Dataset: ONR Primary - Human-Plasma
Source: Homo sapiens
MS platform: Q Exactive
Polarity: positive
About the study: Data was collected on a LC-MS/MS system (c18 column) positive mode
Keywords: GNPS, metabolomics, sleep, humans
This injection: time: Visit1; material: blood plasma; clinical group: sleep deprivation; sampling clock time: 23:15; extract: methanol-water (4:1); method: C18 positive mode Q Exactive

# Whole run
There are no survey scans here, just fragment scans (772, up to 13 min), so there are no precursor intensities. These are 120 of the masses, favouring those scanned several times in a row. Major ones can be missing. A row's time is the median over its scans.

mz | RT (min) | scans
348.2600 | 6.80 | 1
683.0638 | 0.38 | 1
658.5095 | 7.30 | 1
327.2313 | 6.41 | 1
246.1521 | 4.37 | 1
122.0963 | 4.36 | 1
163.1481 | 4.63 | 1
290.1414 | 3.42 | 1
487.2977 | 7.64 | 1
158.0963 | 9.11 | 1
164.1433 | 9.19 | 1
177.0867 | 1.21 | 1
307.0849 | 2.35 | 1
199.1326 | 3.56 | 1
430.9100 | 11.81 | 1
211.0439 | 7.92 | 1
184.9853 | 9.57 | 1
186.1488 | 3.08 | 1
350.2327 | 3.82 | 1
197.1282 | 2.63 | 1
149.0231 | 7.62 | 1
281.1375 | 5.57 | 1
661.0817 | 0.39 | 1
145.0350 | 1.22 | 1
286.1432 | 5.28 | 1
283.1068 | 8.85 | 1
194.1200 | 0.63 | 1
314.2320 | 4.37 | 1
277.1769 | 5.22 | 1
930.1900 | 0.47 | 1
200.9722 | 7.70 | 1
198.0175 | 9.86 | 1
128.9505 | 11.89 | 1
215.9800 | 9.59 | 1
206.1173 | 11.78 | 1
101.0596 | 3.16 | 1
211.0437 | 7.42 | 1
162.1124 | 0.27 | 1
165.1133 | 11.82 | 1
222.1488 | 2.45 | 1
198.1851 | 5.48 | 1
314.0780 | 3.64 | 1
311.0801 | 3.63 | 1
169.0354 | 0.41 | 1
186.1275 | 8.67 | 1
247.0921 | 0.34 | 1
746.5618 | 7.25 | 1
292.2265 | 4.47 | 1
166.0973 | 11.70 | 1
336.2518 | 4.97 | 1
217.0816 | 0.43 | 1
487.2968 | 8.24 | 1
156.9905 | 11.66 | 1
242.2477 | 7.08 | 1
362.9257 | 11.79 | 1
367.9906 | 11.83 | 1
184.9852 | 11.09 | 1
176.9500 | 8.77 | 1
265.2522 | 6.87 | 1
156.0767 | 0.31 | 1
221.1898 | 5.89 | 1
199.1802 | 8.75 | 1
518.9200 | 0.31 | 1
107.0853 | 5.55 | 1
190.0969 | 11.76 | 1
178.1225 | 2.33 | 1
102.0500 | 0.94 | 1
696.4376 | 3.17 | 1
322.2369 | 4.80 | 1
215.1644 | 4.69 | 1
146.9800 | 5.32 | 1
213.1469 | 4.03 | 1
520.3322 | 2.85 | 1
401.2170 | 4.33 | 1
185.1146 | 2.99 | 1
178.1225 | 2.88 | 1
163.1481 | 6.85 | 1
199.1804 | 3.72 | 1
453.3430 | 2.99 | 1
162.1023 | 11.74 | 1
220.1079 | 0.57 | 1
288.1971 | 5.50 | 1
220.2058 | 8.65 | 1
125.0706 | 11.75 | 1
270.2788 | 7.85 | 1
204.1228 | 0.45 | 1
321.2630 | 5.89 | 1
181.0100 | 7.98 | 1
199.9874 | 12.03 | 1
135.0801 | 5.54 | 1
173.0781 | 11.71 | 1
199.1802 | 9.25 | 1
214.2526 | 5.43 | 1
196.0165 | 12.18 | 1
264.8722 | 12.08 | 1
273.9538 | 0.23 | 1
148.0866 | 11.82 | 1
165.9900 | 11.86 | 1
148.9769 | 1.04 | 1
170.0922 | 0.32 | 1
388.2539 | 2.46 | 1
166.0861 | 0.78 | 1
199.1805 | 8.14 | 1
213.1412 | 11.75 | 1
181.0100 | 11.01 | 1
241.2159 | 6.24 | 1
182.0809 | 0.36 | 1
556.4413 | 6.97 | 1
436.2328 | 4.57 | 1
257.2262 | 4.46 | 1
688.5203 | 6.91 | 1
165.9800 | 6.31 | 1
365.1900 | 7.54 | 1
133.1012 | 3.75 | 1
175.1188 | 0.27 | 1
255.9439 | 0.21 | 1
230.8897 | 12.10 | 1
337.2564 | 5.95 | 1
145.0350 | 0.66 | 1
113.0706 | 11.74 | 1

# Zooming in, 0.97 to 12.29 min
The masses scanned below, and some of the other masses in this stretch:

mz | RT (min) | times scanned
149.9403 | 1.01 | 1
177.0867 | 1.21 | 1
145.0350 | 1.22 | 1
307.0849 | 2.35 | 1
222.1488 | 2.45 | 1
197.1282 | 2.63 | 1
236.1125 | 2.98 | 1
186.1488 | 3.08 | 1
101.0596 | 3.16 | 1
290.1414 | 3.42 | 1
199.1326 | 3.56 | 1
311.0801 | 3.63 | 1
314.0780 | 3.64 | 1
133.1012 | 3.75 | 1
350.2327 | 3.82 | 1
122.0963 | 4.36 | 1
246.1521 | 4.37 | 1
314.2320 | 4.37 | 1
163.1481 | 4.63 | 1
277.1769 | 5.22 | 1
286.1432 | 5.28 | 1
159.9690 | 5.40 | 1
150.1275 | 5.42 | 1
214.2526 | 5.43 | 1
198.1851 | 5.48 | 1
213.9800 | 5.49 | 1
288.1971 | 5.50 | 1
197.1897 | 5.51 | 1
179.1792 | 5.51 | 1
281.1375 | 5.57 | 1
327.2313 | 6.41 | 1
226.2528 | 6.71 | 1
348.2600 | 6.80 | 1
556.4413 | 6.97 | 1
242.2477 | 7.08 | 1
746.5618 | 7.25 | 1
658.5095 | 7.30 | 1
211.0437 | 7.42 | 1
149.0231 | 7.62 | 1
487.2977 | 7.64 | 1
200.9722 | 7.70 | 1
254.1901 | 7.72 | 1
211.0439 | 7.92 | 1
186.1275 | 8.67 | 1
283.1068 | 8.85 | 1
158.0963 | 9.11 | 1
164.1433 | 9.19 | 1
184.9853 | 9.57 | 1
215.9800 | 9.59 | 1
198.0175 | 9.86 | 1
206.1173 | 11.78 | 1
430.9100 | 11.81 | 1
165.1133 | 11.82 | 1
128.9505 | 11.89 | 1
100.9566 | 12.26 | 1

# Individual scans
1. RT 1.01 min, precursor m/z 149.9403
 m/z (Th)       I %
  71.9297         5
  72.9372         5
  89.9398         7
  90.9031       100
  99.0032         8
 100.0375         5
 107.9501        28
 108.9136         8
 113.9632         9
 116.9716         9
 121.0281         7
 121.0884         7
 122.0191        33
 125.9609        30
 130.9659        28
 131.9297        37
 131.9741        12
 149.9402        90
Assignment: Reads as inorganic or metal-containing ion. (p = 0.80)

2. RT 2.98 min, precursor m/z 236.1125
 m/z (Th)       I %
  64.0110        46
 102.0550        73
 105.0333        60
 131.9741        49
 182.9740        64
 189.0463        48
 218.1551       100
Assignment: Tentative composition C9H18NO6+. A better scan would help confirm this.

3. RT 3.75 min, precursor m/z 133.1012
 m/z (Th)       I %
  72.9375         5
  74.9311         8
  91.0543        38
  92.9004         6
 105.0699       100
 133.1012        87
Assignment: Ion formula C10H13+; adduct and structure open. A better scan would help confirm this. (p = 0.98).
Annotated peaks: m/z 91.0543 C7H7+ loss of C3H6; m/z 105.0699 C8H9+ loss of C2H4; m/z 133.1012 C10H13+ (precursor)

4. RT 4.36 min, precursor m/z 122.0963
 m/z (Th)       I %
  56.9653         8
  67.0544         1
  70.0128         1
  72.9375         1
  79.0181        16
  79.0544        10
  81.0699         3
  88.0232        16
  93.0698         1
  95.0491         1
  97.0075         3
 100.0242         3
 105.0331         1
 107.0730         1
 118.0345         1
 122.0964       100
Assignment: Ion formula C8H12N+; adduct and structure open.

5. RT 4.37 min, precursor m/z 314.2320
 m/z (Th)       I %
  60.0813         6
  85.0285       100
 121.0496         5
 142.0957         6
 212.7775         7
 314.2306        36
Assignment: Tentative composition C17H32NO4+. (p = 0.88). Class: Fatty Acyls.
Annotated peaks: m/z 60.0813 C3H10N+; m/z 85.0285 C4H5O2+; m/z 121.0496 C4H9O4+; m/z 314.2306 C17H32NO4+ (precursor)

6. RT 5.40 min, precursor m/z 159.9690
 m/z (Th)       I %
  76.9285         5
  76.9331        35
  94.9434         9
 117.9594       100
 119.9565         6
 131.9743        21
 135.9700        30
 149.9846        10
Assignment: Reads as inorganic or metal-containing ion. (p = 0.80)

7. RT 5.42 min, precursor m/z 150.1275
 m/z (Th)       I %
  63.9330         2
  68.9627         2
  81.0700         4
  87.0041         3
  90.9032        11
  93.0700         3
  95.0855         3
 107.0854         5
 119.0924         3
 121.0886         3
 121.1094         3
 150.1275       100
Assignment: Ion formula C10H16N+; adduct and structure open.

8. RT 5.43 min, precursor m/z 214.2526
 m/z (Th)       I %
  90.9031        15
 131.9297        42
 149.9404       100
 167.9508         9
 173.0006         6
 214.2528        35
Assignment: Tentative composition C14H32N+. Some main peaks are unassigned, so the spectrum may be mixed.

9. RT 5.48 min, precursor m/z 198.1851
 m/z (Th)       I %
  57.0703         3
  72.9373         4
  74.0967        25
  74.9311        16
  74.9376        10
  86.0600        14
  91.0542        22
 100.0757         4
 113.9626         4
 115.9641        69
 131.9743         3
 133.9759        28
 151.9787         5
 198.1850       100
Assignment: Ion formula C12H24NO+; adduct and structure open. A better scan would help confirm this.

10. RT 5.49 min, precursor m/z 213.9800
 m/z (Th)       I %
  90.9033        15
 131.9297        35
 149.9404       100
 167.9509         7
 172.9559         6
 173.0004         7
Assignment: Reads as inorganic or metal-containing ion. (p = 0.80)

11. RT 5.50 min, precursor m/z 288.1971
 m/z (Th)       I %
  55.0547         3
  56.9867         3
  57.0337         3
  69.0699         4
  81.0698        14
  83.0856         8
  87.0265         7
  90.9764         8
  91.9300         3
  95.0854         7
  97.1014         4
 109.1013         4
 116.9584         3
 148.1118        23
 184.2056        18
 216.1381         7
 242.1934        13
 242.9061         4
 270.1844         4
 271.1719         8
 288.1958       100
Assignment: Neutral losses: NH3 to 271.1719. Small ions: 148.1118 C10H14N+, 109.1013 C8H13+, 97.1014 C7H13+, 95.0854 C7H11+, 83.0856 C6H11+, 81.0698 C6H9+, 69.0699 C5H9+, 57.0337 C3H5O+. Formula: undetermined. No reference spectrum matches.

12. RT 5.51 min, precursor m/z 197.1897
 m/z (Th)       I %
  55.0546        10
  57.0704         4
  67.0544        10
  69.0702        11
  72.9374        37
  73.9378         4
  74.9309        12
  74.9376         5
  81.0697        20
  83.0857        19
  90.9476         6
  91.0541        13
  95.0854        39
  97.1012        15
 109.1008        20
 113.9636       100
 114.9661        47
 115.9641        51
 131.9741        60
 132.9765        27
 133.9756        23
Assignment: Ion formula C13H25O+; adduct and structure open. Another ion of the same compound would help confirm this. Some main peaks are unassigned, so the spectrum may be mixed.

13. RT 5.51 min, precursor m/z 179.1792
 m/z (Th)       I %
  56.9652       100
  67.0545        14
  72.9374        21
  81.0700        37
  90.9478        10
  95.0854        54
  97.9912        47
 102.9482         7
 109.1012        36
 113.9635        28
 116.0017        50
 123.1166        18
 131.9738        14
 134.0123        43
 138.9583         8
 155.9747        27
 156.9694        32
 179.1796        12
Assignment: Ion formula C13H23+; adduct and structure open. A better scan would help confirm this. Some main peaks are unassigned, so the spectrum may be mixed.

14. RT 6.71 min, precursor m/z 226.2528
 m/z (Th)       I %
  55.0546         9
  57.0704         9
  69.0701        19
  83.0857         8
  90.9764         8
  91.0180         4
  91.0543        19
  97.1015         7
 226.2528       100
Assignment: Ion formula C15H32N+; adduct and structure open. (p = 1.00).
Annotated peaks: m/z 55.0546 C4H7+; m/z 57.0704 C4H9+; m/z 69.0701 C5H9+; m/z 83.0857 C6H11+; m/z 97.1015 C7H13+; m/z 226.2528 C15H32N+ (precursor)

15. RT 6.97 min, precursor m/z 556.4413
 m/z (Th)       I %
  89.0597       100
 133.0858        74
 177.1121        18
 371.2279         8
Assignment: [M+NH4]+ of C28H58O9; probably Octaethylene glycol monododecyl ether, CCCCCCCCCCCCOCCOCCOCCOCCOCCOCCOCCOCCO or a near isomer. (p = 0.74). Class: Organooxygen compounds.
Annotated peaks: m/z 89.0597 C4H9O2+; m/z 133.0858 C6H13O3+; m/z 177.1121 C8H17O4+; m/z 371.2279 C16H35O9+

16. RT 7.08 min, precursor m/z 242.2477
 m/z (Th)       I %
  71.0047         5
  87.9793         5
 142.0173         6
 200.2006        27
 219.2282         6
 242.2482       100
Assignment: Likely formula C15H31NO ([M+H]+, ion C15H32NO+). (p = 0.81).
Annotated peaks: m/z 200.2006 C12H26NO+ loss of C3H6; m/z 242.2482 C15H32NO+ (precursor)
Chance of each structure for C15H31NO [M+H]+: N-(propan-2-yl)dodecanamide, CCCCCCCCCCCC(=O)NC(C)C 0.07; N-propyldodecanamide, CCCCCCCCCCCC(=O)NCCC 0.04; none of these 0.89

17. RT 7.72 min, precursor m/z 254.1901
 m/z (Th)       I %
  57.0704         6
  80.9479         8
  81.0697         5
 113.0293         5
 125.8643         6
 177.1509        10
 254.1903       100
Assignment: Tentative composition C18H24N+. (p = 0.75).
Annotated peaks: m/z 57.0704 C4H9+; m/z 81.0697 C6H9+; m/z 177.1509 C12H19N+•; m/z 254.1903 C18H24N+ (precursor)

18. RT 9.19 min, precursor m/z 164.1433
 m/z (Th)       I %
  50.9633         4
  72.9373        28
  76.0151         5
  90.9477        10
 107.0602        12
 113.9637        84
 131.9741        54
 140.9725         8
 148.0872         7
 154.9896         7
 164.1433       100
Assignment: Reads as inorganic or metal-containing ion. (p = 0.80)

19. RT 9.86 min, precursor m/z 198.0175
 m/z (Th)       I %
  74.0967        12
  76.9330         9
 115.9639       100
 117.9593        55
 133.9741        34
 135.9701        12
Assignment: Reads as inorganic or metal-containing ion. (p = 0.80)

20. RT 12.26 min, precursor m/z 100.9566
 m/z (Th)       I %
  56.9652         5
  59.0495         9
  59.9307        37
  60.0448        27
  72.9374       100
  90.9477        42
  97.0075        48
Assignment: Reads as inorganic or metal-containing ion. (p = 0.80)

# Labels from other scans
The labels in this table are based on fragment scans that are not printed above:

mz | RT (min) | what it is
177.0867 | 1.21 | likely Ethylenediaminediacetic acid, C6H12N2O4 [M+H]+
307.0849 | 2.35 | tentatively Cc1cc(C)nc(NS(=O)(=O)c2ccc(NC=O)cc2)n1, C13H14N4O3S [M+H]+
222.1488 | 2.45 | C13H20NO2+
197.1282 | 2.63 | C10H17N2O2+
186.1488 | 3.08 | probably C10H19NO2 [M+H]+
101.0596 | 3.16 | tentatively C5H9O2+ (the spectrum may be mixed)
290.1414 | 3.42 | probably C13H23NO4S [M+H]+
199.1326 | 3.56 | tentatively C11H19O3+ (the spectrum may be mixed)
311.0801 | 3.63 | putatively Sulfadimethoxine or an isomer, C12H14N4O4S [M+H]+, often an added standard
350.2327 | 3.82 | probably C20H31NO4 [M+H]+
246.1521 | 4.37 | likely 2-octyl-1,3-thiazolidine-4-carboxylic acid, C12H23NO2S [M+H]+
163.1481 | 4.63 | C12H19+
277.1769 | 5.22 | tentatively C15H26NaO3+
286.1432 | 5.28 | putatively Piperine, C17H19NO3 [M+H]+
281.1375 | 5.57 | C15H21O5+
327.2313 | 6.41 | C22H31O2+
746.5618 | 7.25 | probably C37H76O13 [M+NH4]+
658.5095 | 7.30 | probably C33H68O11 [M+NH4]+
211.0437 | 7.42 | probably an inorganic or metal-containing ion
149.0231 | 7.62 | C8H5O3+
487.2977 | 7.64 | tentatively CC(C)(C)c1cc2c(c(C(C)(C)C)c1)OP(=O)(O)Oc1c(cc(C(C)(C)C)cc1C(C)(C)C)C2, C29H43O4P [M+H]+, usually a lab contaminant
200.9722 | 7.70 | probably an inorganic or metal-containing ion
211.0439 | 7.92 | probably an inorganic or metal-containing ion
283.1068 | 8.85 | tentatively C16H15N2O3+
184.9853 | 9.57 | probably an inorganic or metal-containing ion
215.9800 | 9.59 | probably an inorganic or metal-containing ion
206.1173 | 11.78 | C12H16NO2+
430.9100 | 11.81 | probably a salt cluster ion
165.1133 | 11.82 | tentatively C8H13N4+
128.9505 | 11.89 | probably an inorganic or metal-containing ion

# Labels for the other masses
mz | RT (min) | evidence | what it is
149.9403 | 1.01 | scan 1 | probably an inorganic or metal-containing ion
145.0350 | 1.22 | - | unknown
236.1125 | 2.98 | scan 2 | tentatively C9H18NO6+
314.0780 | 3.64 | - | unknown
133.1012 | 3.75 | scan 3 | probably C10H13+
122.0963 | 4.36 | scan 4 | probably C8H12N+
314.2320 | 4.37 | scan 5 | tentatively C17H32NO4+
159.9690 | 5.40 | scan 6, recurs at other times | probably an inorganic or metal-containing ion (perhaps background, or a peak's tail)
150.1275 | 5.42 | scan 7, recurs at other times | probably C10H16N+ (perhaps background, or a peak's tail)
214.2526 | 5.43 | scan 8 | tentatively C14H32N+ (the spectrum may be mixed)
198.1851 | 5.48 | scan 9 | probably C12H24NO+
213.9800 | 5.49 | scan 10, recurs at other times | probably an inorganic or metal-containing ion (perhaps background, or a peak's tail)
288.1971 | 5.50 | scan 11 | unknown
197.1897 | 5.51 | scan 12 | probably C13H25O+ (the spectrum may be mixed)
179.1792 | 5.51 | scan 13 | probably C13H23+ (the spectrum may be mixed)
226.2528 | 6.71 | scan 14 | C15H32N+
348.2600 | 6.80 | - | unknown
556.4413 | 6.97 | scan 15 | likely Octaethylene glycol monododecyl ether or an isomer, C28H58O9 [M+NH4]+, usually a lab contaminant
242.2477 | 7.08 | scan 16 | probably C15H31NO [M+H]+
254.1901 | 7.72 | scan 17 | tentatively C18H24N+
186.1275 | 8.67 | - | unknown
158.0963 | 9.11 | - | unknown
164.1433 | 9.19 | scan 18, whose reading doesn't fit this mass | unknown
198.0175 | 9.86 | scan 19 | probably an inorganic or metal-containing ion
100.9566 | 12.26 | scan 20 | probably an inorganic or metal-containing ion